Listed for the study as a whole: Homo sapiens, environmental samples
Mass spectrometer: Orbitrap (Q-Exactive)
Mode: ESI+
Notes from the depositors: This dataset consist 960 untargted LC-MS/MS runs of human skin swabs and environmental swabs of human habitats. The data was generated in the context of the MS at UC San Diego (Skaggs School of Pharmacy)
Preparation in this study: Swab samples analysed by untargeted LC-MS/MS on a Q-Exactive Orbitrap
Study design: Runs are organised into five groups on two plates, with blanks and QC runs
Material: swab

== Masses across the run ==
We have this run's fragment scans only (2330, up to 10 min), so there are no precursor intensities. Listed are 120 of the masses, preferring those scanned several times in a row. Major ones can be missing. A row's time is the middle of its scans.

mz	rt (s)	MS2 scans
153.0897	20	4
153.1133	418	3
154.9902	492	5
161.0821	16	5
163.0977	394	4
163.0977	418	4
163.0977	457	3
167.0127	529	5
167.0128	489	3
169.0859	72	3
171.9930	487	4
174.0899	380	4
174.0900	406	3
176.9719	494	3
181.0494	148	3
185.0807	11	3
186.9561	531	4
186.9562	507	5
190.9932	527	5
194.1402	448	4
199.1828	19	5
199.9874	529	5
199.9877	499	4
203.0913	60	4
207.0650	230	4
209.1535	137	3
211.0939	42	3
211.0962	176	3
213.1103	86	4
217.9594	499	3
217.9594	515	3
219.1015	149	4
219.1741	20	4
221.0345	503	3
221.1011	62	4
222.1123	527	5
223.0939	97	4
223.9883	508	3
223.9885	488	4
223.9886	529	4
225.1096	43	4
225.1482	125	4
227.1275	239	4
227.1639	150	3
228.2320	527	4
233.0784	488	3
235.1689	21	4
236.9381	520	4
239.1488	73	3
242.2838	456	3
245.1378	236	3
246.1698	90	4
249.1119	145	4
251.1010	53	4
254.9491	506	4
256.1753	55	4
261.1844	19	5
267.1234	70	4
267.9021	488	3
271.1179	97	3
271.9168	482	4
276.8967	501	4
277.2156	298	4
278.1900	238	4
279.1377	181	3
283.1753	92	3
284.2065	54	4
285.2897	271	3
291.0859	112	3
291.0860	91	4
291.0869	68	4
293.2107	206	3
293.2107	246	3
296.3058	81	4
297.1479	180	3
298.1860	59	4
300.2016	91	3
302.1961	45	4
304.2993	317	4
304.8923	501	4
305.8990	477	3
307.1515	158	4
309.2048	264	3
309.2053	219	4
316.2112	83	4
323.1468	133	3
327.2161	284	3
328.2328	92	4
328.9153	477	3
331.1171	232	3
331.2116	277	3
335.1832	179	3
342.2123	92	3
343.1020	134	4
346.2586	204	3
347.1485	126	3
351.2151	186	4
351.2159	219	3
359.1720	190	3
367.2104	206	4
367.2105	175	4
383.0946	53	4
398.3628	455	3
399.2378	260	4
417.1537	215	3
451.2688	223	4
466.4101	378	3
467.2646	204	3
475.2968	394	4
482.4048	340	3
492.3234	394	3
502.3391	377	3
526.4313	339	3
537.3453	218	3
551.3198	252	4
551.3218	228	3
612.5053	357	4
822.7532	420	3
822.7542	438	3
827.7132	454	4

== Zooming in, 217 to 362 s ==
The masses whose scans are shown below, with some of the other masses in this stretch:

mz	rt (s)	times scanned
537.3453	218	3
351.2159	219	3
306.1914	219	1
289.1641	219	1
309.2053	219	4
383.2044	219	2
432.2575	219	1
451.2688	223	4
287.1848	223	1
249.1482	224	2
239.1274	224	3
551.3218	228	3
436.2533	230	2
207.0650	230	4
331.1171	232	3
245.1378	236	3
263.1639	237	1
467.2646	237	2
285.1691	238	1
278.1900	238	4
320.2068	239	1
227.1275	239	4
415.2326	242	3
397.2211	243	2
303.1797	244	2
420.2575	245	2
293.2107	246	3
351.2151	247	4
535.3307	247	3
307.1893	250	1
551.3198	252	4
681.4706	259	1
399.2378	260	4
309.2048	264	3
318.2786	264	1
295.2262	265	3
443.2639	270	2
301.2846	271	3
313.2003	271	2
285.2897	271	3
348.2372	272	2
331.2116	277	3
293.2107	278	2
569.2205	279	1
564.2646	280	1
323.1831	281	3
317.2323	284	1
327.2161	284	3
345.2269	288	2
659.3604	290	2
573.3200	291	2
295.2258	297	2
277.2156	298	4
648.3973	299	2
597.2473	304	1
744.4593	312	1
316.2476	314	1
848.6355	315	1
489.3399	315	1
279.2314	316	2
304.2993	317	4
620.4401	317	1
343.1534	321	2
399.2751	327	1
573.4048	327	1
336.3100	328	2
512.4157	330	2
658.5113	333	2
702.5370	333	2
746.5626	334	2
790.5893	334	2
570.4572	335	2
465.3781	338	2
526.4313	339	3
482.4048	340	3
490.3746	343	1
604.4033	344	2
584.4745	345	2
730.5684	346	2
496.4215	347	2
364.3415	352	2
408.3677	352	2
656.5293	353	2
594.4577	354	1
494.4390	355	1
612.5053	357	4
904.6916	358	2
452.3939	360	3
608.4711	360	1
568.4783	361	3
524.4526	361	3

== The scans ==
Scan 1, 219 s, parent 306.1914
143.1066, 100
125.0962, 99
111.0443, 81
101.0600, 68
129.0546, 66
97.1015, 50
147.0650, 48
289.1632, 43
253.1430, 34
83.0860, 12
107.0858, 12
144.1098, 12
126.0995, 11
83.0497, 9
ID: [M+NH4]+ of C14H24O6; a weak lead is Mono(2-ethyl-5-carboxypentyl) adipate, CCC(CCCC(=O)O)COC(=O)CCCCC(=O)O or something close to it.
Candidates for C14H24O6 [M+NH4]+, with the chance of each:
  0.11 Mono(2-ethyl-5-carboxypentyl) adipate, CCC(CCCC(=O)O)COC(=O)CCCCC(=O)O
  0.04 2-hydroxy-2-(4-hydroxyheptyl)-1,3-dioxonane-4,9-dione, CCCC(O)CCCC1(O)OC(=O)CCCCC(=O)O1
  0.85 none of these
Peaks:
  m/z 253.1430 C14H21O4+
  m/z 147.0650 C6H11O4+
  m/z 143.1066 C8H15O2+
  m/z 129.0546 C6H9O3+
  m/z 111.0443 C6H7O2+
  m/z 107.0858 C8H11+
  m/z 101.0600 C5H9O2+
  m/z 97.1015 C7H13+
  m/z 83.0860 C6H11+
  m/z 83.0497 C5H7O+

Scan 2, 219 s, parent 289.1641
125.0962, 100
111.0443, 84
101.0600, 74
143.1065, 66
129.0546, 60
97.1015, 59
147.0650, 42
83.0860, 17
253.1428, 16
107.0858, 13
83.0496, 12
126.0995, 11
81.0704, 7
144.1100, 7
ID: Elutes with scan 1, and together they fit one molecule, C14H24O6, as [M+NH4]+ there and [M+H]+ here. The ion is then C14H25O6+.
Peaks:
  m/z 253.1428 C14H21O4+
  m/z 147.0650 C6H11O4+
  m/z 143.1065 C8H15O2+
  m/z 129.0546 C6H9O3+
  m/z 111.0443 C6H7O2+
  m/z 107.0858 C8H11+
  m/z 101.0600 C5H9O2+
  m/z 97.1015 C7H13+
  m/z 83.0860 C6H11+
  m/z 83.0496 C5H7O+
  m/z 81.0704 C6H9+

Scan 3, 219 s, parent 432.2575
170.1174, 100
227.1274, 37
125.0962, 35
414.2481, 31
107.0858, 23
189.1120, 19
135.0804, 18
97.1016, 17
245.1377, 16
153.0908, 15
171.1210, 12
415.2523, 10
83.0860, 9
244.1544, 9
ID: Ion C21H38NO8+, likely [M+H]+ of C21H37NO8; structure open.
Peaks:
  m/z 414.2481 C21H36NO7+
  m/z 245.1377 C12H21O5+
  m/z 244.1544 C12H22NO4+
  m/z 227.1274 C12H19O4+
  m/z 189.1120 C9H17O4+
  m/z 170.1174 C9H16NO2+
  m/z 153.0908 C9H13O2+
  m/z 135.0804 C9H11O+
  m/z 107.0858 C8H11+
  m/z 97.1016 C7H13+
  m/z 83.0860 C6H11+

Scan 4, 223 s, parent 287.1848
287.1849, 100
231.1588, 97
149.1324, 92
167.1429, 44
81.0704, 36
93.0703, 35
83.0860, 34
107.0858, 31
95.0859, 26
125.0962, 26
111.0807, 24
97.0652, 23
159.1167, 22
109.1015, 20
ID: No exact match. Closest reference: Dodecanedioic acid, O=C(O)CCCCCCCCCCC(=O)O ([M+H]+ 231.1591), shifted by +56.0262 (+C3H4O). (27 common, 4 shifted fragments) That gives C15H26O5 ([M+H]+). The formula is firmer than the structure.
Peaks:
  m/z 287.1849 C15H27O5+ precursor
  m/z 231.1588 C12H23O4+
  m/z 167.1429 C11H19O+
  m/z 159.1167 C12H15+
  m/z 149.1324 C11H17+
  m/z 111.0807 C7H11O+
  m/z 109.1015 C8H13+
  m/z 107.0858 C8H11+
  m/z 97.0652 C6H9O+
  m/z 95.0859 C7H11+
  m/z 93.0703 C7H9+
  m/z 83.0860 C6H11+
  m/z 81.0704 C6H9+

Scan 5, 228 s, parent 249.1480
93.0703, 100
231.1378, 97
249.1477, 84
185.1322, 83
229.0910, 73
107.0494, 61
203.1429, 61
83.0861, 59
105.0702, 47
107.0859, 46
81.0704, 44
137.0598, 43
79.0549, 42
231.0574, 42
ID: Composition C15H21O3+; not identified further.
Peaks:
  m/z 249.1477 C15H21O3+ precursor
  m/z 231.1378 C15H19O2+
  m/z 203.1429 C14H19O+
  m/z 185.1322 C14H17+
  m/z 137.0598 C8H9O2+
  m/z 107.0859 C8H11+
  m/z 107.0494 C7H7O+
  m/z 105.0702 C8H9+
  m/z 93.0703 C7H9+
  m/z 83.0861 C6H11+
  m/z 81.0704 C6H9+
  m/z 79.0549 C6H7+

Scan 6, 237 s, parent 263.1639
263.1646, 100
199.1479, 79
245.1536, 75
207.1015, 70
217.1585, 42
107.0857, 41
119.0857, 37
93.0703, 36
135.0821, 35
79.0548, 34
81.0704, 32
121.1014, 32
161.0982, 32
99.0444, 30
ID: Composition C16H23O3+; not identified further.
Peaks:
  m/z 263.1646 C16H23O3+ precursor
  m/z 245.1536 C16H21O2+
  m/z 217.1585 C15H21O+
  m/z 207.1015 C12H15O3+
  m/z 199.1479 C15H19+
  m/z 121.1014 C9H13+
  m/z 119.0857 C9H11+
  m/z 107.0857 C8H11+
  m/z 99.0444 C5H7O2+
  m/z 93.0703 C7H9+
  m/z 81.0704 C6H9+
  m/z 79.0548 C6H7+

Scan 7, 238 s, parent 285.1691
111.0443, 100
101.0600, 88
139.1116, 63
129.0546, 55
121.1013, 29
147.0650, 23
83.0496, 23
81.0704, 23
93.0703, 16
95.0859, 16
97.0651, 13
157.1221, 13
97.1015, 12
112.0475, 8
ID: Composition C15H25O5+; not identified further.
Peaks:
  m/z 157.1221 C9H17O2+
  m/z 147.0650 C6H11O4+
  m/z 139.1116 C9H15O+
  m/z 129.0546 C6H9O3+
  m/z 121.1013 C9H13+
  m/z 111.0443 C6H7O2+
  m/z 101.0600 C5H9O2+
  m/z 97.1015 C7H13+
  m/z 97.0651 C6H9O+
  m/z 95.0859 C7H11+
  m/z 93.0703 C7H9+
  m/z 83.0496 C5H7O+
  m/z 81.0704 C6H9+

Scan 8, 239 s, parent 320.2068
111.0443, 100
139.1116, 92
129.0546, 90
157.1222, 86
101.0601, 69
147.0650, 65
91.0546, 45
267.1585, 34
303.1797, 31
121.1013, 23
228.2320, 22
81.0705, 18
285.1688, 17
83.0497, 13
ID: Composition C15H30NO6+; not identified further.
Peaks:
  m/z 303.1797 C15H27O6+
  m/z 285.1688 C15H25O5+
  m/z 267.1585 C15H23O4+
  m/z 157.1222 C9H17O2+
  m/z 147.0650 C6H11O4+
  m/z 139.1116 C9H15O+
  m/z 129.0546 C6H9O3+
  m/z 121.1013 C9H13+
  m/z 111.0443 C6H7O2+
  m/z 101.0601 C5H9O2+
  m/z 91.0546 C7H7+
  m/z 83.0497 C5H7O+
  m/z 81.0705 C6H9+

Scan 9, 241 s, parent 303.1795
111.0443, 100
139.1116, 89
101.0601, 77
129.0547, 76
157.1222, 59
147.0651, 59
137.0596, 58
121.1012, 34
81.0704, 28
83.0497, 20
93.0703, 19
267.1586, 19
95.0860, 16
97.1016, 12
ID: Composition C15H27O6+; not identified further.
Peaks:
  m/z 267.1586 C15H23O4+
  m/z 157.1222 C9H17O2+
  m/z 147.0651 C6H11O4+
  m/z 139.1116 C9H15O+
  m/z 137.0596 C8H9O2+
  m/z 129.0547 C6H9O3+
  m/z 121.1012 C9H13+
  m/z 111.0443 C6H7O2+
  m/z 101.0601 C5H9O2+
  m/z 97.1016 C7H13+
  m/z 95.0860 C7H11+
  m/z 93.0703 C7H9+
  m/z 83.0497 C5H7O+
  m/z 81.0704 C6H9+

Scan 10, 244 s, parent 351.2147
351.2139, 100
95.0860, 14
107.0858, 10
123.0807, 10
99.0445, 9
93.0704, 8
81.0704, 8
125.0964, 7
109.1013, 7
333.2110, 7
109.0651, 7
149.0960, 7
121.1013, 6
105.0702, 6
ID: Composition C18H32NaO5+; not identified further. This ion alone may not settle the call.
Peaks:
  m/z 351.2139 C18H32NaO5+ precursor
  m/z 149.0960 C10H13O+
  m/z 123.0807 C8H11O+
  m/z 121.1013 C9H13+
  m/z 109.1013 C8H13+
  m/z 109.0651 C7H9O+
  m/z 107.0858 C8H11+
  m/z 105.0702 C8H9+
  m/z 99.0445 C5H7O2+
  m/z 95.0860 C7H11+
  m/z 93.0704 C7H9+
  m/z 81.0704 C6H9+

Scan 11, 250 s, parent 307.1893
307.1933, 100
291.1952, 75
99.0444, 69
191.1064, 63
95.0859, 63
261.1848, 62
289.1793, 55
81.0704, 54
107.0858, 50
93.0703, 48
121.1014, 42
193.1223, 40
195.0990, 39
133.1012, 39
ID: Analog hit: FA 18:4;O | [M+H-H2O]+ | delta +31.9898 | +O2. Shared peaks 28, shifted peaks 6. Ion formula C18H27O4+. The formula is firmer than the structure.
Peaks:
  m/z 307.1933 C18H27O4+ precursor
  m/z 289.1793 C18H25O3+
  m/z 261.1848 C17H25O2+
  m/z 193.1223 C12H17O2+
  m/z 191.1064 C12H15O2+
  m/z 133.1012 C10H13+
  m/z 121.1014 C9H13+
  m/z 107.0858 C8H11+
  m/z 99.0444 C5H7O2+
  m/z 95.0859 C7H11+
  m/z 93.0703 C7H9+
  m/z 81.0704 C6H9+

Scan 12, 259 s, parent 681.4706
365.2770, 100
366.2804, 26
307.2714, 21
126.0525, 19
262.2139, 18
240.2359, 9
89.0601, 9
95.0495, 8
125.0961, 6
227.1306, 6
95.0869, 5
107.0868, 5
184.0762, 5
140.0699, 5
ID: By mass alone: 95.0495 C6H7O+, 89.0601 C4H9O2+. No confident formula. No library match.

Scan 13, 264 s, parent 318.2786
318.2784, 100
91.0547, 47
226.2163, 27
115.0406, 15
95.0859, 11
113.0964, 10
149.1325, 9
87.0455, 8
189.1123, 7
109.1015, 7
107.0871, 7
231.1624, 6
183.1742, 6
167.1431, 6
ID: Composition C21H36NO+; not identified further.
Peaks:
  m/z 318.2784 C21H36NO+ precursor
  m/z 226.2163 C14H28NO+
  m/z 183.1742 C12H23O+
  m/z 167.1431 C11H19O+
  m/z 149.1325 C11H17+
  m/z 113.0964 C7H13O+
  m/z 109.1015 C8H13+
  m/z 95.0859 C7H11+
  m/z 91.0547 C7H7+

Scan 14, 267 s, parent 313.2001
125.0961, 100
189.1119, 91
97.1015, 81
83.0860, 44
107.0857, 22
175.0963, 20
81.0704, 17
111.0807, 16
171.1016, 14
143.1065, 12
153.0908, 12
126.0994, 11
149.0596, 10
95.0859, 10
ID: Ion formula probably C17H29O5+.
Peaks:
  m/z 189.1119 C9H17O4+
  m/z 175.0963 C8H15O4+
  m/z 171.1016 C9H15O3+
  m/z 153.0908 C9H13O2+
  m/z 149.0596 C9H9O2+
  m/z 143.1065 C8H15O2+
  m/z 111.0807 C7H11O+
  m/z 107.0857 C8H11+
  m/z 97.1015 C7H13+
  m/z 95.0859 C7H11+
  m/z 83.0860 C6H11+
  m/z 81.0704 C6H9+

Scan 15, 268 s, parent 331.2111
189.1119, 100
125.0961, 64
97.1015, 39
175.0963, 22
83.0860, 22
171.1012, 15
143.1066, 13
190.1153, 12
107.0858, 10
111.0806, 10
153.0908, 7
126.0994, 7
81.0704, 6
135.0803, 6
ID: Ion C17H31O6+, likely [M+H]+ of C17H30O6; structure open.
Candidates for C17H30O6 [M+H]+, with the chance of each:
  0.10 O=C(O)CCCCCCCOC(=O)CCCCCCCC(=O)O (in silico)
  0.90 none of these
Peaks:
  m/z 189.1119 C9H17O4+
  m/z 175.0963 C8H15O4+
  m/z 171.1012 C9H15O3+
  m/z 153.0908 C9H13O2+
  m/z 143.1066 C8H15O2+
  m/z 135.0803 C9H11O+
  m/z 111.0806 C7H11O+
  m/z 107.0858 C8H11+
  m/z 97.1015 C7H13+
  m/z 83.0860 C6H11+
  m/z 81.0704 C6H9+

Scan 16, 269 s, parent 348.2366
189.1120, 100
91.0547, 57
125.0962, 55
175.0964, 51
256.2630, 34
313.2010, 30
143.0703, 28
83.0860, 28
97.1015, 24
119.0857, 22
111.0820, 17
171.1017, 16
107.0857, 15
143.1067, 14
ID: Comes out with scan 15, and the two masses fit one molecule, C17H30O6, as [M+H]+ there and [M+NH4]+ here. The ion is then C17H34NO6+.
Peaks:
  m/z 313.2010 C17H29O5+
  m/z 189.1120 C9H17O4+
  m/z 175.0964 C8H15O4+
  m/z 171.1017 C9H15O3+
  m/z 143.1067 C8H15O2+
  m/z 143.0703 C7H11O3+
  m/z 119.0857 C9H11+
  m/z 107.0857 C8H11+
  m/z 97.1015 C7H13+
  m/z 91.0547 C7H7+
  m/z 83.0860 C6H11+

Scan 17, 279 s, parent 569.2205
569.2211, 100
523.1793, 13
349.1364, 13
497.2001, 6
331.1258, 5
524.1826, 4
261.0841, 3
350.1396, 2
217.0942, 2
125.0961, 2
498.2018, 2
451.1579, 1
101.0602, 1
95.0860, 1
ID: Neutral losses: C2H6O to 523.1793. By mass alone: 101.0602 C5H9O2+, 95.0860 C7H11+. No confident formula. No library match.

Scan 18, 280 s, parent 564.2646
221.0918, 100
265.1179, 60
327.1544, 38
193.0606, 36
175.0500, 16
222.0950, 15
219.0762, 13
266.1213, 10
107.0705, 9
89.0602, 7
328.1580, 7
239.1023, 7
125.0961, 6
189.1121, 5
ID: By mass alone: 107.0705 C4H11O3+, 89.0602 C4H9O2+. No confident formula. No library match.

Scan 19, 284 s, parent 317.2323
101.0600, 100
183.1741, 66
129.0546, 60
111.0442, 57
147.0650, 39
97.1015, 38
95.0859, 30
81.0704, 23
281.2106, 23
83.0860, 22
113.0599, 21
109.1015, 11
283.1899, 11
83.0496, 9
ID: Ion C17H33O5+, likely [M+H]+ of C17H32O5; structure open.
Peaks:
  m/z 283.1899 C16H27O4+
  m/z 281.2106 C17H29O3+
  m/z 183.1741 C12H23O+
  m/z 147.0650 C6H11O4+
  m/z 129.0546 C6H9O3+
  m/z 113.0599 C6H9O2+
  m/z 111.0442 C6H7O2+
  m/z 109.1015 C8H13+
  m/z 101.0600 C5H9O2+
  m/z 97.1015 C7H13+
  m/z 95.0859 C7H11+
  m/z 83.0860 C6H11+
  m/z 83.0496 C5H7O+
  m/z 81.0704 C6H9+

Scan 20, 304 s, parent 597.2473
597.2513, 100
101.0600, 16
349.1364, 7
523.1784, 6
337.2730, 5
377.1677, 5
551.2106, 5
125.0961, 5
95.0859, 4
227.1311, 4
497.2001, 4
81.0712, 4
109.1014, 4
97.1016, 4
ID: By mass alone: 109.1014 C8H13+, 101.0600 C5H9O2+, 97.1016 C7H13+, 95.0859 C7H11+. No confident formula. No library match.

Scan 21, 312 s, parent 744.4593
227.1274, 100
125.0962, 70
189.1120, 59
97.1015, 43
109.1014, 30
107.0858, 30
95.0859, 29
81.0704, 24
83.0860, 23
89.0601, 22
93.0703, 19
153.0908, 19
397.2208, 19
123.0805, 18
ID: By mass alone: 109.1014 C8H13+, 107.0858 C8H11+, 97.1015 C7H13+, 95.0859 C7H11+, 93.0703 C7H9+, 89.0601 C4H9O2+, 83.0860 C6H11+, 81.0704 C6H9+. Possible markers: 89.0601 (polyethylene glycol unit). No confident formula. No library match.

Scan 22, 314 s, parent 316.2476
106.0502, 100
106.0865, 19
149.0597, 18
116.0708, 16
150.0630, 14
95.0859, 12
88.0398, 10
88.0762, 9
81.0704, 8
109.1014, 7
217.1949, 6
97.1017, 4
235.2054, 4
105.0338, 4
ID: Level 2: C17H33NO4 | [M+H]+ | CCCCCCCCCCCCCC(=O)NC(CO)C(=O)O Branching and double-bond position are not determined by this spectrum.
Peaks:
  m/z 235.2054 C16H27O+
  m/z 217.1949 C16H25+
  m/z 149.0597 C9H9O2+
  m/z 116.0708 C5H10NO2+
  m/z 109.1014 C8H13+
  m/z 106.0865 C4H12NO2+
  m/z 106.0502 C3H8NO3+
  m/z 105.0338 C7H5O+
  m/z 97.1017 C7H13+
  m/z 95.0859 C7H11+
  m/z 88.0762 C4H10NO+
  m/z 88.0398 C3H6NO2+
  m/z 81.0704 C6H9+

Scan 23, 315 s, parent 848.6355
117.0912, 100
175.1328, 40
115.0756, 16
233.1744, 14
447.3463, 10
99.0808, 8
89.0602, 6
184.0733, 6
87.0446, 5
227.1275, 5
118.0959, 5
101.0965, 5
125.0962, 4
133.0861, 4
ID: By mass alone: 117.0912 C6H13O2+, 115.0756 C6H11O2+, 99.0808 C6H11O+, 89.0602 C4H9O2+, 87.0446 C4H7O2+. No confident formula. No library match.

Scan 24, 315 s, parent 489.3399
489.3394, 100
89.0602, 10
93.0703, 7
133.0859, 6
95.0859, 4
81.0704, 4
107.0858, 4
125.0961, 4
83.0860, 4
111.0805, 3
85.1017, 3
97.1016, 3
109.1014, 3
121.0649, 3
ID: Ion C24H50NaO8+, likely [M+Na]+ of C24H50O8; structure open. Class: Organooxygen compounds. This ion alone may not settle the call.
Peaks:
  m/z 489.3394 C24H50NaO8+ precursor
  m/z 133.0859 C6H13O3+
  m/z 121.0649 C8H9O+
  m/z 111.0805 C7H11O+
  m/z 109.1014 C8H13+
  m/z 107.0858 C8H11+
  m/z 97.1016 C7H13+
  m/z 95.0859 C7H11+
  m/z 93.0703 C7H9+
  m/z 89.0602 C4H9O2+
  m/z 85.1017 C6H13+
  m/z 83.0860 C6H11+
  m/z 81.0704 C6H9+

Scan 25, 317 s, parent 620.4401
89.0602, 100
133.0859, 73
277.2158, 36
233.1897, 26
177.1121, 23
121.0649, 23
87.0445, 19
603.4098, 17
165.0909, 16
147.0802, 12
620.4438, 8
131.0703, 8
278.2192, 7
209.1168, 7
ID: Ion C32H62NO10+, likely [M+NH4]+ of C32H58O10; structure open.
Candidates for C32H58O10 [M+NH4]+, with the chance of each:
  0.48 Igepal CA, CC(C)(C)CC(C)(C)c1ccc(OCCOCCOCCOCCOCCOCCOCCOCCOCCO)cc1
  0.10 CCCCCCCCc1ccc(OCCOCCOCCOCCOCCOCCOCCOCCOCCO)cc1
  0.42 none of these
Peaks:
  m/z 620.4438 C32H62NO10+ precursor
  m/z 603.4098 C32H59O10+
  m/z 277.2158 C18H29O2+
  m/z 233.1897 C16H25O+
  m/z 209.1168 C12H17O3+
  m/z 177.1121 C8H17O4+
  m/z 165.0909 C10H13O2+
  m/z 147.0802 C10H11O+
  m/z 133.0859 C6H13O3+
  m/z 131.0703 C6H11O3+
  m/z 121.0649 C8H9O+
  m/z 89.0602 C4H9O2+
  m/z 87.0445 C4H7O2+

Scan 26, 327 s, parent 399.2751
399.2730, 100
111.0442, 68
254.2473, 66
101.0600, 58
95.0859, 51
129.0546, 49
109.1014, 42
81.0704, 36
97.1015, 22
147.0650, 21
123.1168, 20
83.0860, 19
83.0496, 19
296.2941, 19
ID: By mass alone: 123.1168 C9H15+, 111.0442 C6H7O2+, 109.1014 C8H13+, 101.0600 C5H9O2+, 97.1015 C7H13+, 95.0859 C7H11+, 83.0860 C6H11+, 83.0496 C5H7O+, 81.0704 C6H9+. No confident formula. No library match.

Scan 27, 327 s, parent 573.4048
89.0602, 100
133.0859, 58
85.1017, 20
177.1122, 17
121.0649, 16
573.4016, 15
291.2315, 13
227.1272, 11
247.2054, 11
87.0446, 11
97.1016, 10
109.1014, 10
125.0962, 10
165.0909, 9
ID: By mass alone: 121.0649 C8H9O+, 109.1014 C8H13+, 97.1016 C7H13+, 89.0602 C4H9O2+, 87.0446 C4H7O2+, 85.1017 C6H13+. Possible markers: 89.0602 (polyethylene glycol unit). No confident formula. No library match.

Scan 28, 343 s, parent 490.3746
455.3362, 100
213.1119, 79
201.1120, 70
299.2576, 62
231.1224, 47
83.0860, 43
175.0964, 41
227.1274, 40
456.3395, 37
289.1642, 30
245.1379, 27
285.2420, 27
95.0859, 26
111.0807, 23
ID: [M+NH4]+ of C26H48O7; a weak lead is CCCCCCCCCCCC(=O)OC(CO)COC(=O)CCCCCCCC(=O)OCC or something close to it.
Peaks:
  m/z 455.3362 C26H47O6+
  m/z 299.2576 C18H35O3+
  m/z 289.1642 C14H25O6+
  m/z 285.2420 C17H33O3+
  m/z 245.1379 C12H21O5+
  m/z 231.1224 C11H19O5+
  m/z 227.1274 C12H19O4+
  m/z 213.1119 C11H17O4+
  m/z 201.1120 C10H17O4+
  m/z 175.0964 C8H15O4+
  m/z 111.0807 C7H11O+
  m/z 95.0859 C7H11+
  m/z 83.0860 C6H11+

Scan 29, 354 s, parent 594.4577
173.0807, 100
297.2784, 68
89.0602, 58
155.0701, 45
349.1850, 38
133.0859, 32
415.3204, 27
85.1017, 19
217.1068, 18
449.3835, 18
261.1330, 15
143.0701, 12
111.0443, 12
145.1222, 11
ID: Ion formula probably C31H64NO9+. A better scan would help confirm this.
Peaks:
  m/z 449.3835 C25H53O6+
  m/z 297.2784 C19H37O2+
  m/z 261.1330 C12H21O6+
  m/z 217.1068 C10H17O5+
  m/z 173.0807 C8H13O4+
  m/z 155.0701 C8H11O3+
  m/z 145.1222 C8H17O2+
  m/z 143.0701 C7H11O3+
  m/z 111.0443 C6H7O2+
  m/z 85.1017 C6H13+

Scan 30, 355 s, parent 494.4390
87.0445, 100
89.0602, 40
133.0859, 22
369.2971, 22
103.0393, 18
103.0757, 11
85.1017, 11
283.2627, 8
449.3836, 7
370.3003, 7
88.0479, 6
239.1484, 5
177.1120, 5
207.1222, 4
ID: By mass alone: 103.0757 C5H11O2+, 103.0393 C4H7O3+, 89.0602 C4H9O2+, 87.0445 C4H7O2+, 85.1017 C6H13+. Possible markers: 89.0602 (polyethylene glycol unit). No confident formula. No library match.

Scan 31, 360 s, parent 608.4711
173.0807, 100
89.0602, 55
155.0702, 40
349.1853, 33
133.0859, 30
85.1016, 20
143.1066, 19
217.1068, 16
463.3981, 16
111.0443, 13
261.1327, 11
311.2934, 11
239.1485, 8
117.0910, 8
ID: By mass alone: 111.0443 C6H7O2+, 89.0602 C4H9O2+, 85.1016 C6H13+. Possible markers: 89.0602 (polyethylene glycol unit). Tentative formulas, best first: C32H66NO9+ 0.34. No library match.

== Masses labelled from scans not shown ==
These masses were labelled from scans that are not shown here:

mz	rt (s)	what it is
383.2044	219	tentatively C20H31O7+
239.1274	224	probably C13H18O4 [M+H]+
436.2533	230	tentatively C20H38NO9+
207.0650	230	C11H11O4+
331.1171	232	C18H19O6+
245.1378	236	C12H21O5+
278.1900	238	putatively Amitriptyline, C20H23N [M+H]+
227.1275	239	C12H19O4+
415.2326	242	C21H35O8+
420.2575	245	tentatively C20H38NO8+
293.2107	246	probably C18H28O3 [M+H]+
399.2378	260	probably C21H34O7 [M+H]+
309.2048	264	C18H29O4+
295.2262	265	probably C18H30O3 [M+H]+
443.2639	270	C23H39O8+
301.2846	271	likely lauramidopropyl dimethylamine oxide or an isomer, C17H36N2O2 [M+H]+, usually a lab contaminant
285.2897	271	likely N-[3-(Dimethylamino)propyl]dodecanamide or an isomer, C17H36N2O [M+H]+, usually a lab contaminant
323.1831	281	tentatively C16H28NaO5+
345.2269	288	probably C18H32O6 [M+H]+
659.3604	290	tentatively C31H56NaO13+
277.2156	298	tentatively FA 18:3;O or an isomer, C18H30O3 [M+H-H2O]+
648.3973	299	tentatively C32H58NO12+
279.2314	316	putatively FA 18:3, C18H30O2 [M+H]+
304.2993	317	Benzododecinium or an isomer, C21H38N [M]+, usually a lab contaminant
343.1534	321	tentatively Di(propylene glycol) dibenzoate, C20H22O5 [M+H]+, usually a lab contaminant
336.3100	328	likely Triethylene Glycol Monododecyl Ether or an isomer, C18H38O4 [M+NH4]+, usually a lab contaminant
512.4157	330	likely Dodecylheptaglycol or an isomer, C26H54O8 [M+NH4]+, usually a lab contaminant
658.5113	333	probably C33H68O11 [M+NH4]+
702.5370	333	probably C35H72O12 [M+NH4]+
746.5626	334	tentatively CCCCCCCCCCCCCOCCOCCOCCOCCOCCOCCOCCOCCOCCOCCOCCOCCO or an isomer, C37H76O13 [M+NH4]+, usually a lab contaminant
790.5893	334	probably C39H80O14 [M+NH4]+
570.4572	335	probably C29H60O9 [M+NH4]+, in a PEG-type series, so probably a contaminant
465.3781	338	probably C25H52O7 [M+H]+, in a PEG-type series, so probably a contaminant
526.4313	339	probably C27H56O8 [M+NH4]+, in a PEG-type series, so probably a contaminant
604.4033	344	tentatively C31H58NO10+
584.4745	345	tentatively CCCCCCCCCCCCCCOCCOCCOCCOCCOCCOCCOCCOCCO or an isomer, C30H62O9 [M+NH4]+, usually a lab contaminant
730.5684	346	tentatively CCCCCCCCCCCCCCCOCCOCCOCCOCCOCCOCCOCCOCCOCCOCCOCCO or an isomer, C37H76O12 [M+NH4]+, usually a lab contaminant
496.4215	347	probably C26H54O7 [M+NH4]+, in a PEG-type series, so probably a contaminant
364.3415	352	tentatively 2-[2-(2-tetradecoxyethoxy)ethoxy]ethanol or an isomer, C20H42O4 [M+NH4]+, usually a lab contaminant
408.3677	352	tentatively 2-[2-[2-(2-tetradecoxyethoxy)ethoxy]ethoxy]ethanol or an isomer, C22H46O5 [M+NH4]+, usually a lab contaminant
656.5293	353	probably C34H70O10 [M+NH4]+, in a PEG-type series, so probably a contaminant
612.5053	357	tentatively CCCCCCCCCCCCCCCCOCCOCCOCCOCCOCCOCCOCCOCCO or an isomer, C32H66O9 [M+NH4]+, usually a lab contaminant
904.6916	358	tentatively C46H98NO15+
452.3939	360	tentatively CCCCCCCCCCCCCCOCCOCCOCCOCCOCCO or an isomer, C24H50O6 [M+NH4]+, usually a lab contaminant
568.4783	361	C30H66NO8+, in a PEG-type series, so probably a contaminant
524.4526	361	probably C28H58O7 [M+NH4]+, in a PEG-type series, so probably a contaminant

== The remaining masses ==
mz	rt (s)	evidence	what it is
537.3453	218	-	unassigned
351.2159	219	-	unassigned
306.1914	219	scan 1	tentatively Mono(2-ethyl-5-carboxypentyl) adipate or an isomer, C14H24O6 [M+NH4]+, usually a lab contaminant
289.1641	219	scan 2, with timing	probably [M+H]+ of the molecule that gives 306.1914 (tentatively Mono(2-ethyl-5-carboxypentyl) adipate or an isomer), usually a lab contaminant
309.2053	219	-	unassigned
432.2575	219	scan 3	probably C21H37NO8 [M+H]+
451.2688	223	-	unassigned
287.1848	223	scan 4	probably C15H26O5 [M+H]+
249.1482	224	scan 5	C15H21O3+
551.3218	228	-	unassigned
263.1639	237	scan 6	C16H23O3+
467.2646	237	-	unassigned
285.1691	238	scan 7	C15H25O5+
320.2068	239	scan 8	C15H30NO6+
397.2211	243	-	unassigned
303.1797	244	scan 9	C15H27O6+
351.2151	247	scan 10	probably C18H32NaO5+
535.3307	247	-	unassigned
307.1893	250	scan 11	C18H27O4+
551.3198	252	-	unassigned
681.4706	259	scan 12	unassigned
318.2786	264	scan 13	C21H36NO+
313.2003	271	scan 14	tentatively C17H29O5+
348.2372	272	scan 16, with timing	probably [M+NH4]+ of the molecule that gives 331.2116 (C17H30O6)
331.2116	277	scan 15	probably C17H30O6 [M+H]+
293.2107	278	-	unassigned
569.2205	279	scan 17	unassigned
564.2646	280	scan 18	unassigned
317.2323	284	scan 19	probably C17H32O5 [M+H]+
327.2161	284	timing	probably [M+H-H2O]+ of the molecule that gives 345.2269 (C18H32O6)
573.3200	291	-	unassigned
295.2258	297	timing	probably [M+H]+ of the molecule that gives 277.2156 (tentatively FA 18:3;O or an isomer)
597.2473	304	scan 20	unassigned
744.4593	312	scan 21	unassigned
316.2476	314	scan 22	putatively CCCCCCCCCCCCCC(=O)NC(CO)C(=O)O or an isomer, C17H33NO4 [M+H]+
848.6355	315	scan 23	unassigned
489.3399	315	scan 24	probably C24H50O8 [M+Na]+
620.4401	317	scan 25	probably C32H58O10 [M+NH4]+
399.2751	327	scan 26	unassigned
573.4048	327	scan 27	unassigned
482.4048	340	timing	probably [M+NH4]+ of the molecule that gives 465.3781 (C25H52O7), in a PEG-type series, so probably a contaminant
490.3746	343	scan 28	tentatively CCCCCCCCCCCC(=O)OC(CO)COC(=O)CCCCCCCC(=O)OCC or an isomer, C26H48O7 [M+NH4]+
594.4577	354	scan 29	tentatively C31H64NO9+
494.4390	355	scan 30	unassigned
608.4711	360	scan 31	unassigned

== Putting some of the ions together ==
- At 219 s, 2 masses probably come from one molecule, tentatively Mono(2-ethyl-5-carboxypentyl) adipate or an isomer (C14H24O6), usually a lab contaminant: 306.1914 [M+NH4]+ and 289.1641 [M+H]+.
- At 277 s, 2 masses probably come from one molecule, C17H30O6: 331.2116 [M+H]+ and 348.2372 [M+NH4]+.
- At 288 s, 2 masses probably come from one molecule, C18H32O6: 345.2269 [M+H]+ and 327.2161 [M+H-H2O]+.
- At 298 s, 2 masses probably come from one molecule, tentatively FA 18:3;O or an isomer (C18H30O3): 277.2156 [M+H-H2O]+ and 295.2258 [M+H]+.
- At 338 s, 2 masses probably come from one molecule, C25H52O7, in a PEG-type series, so probably a contaminant: 465.3781 [M+H]+ and 482.4048 [M+NH4]+.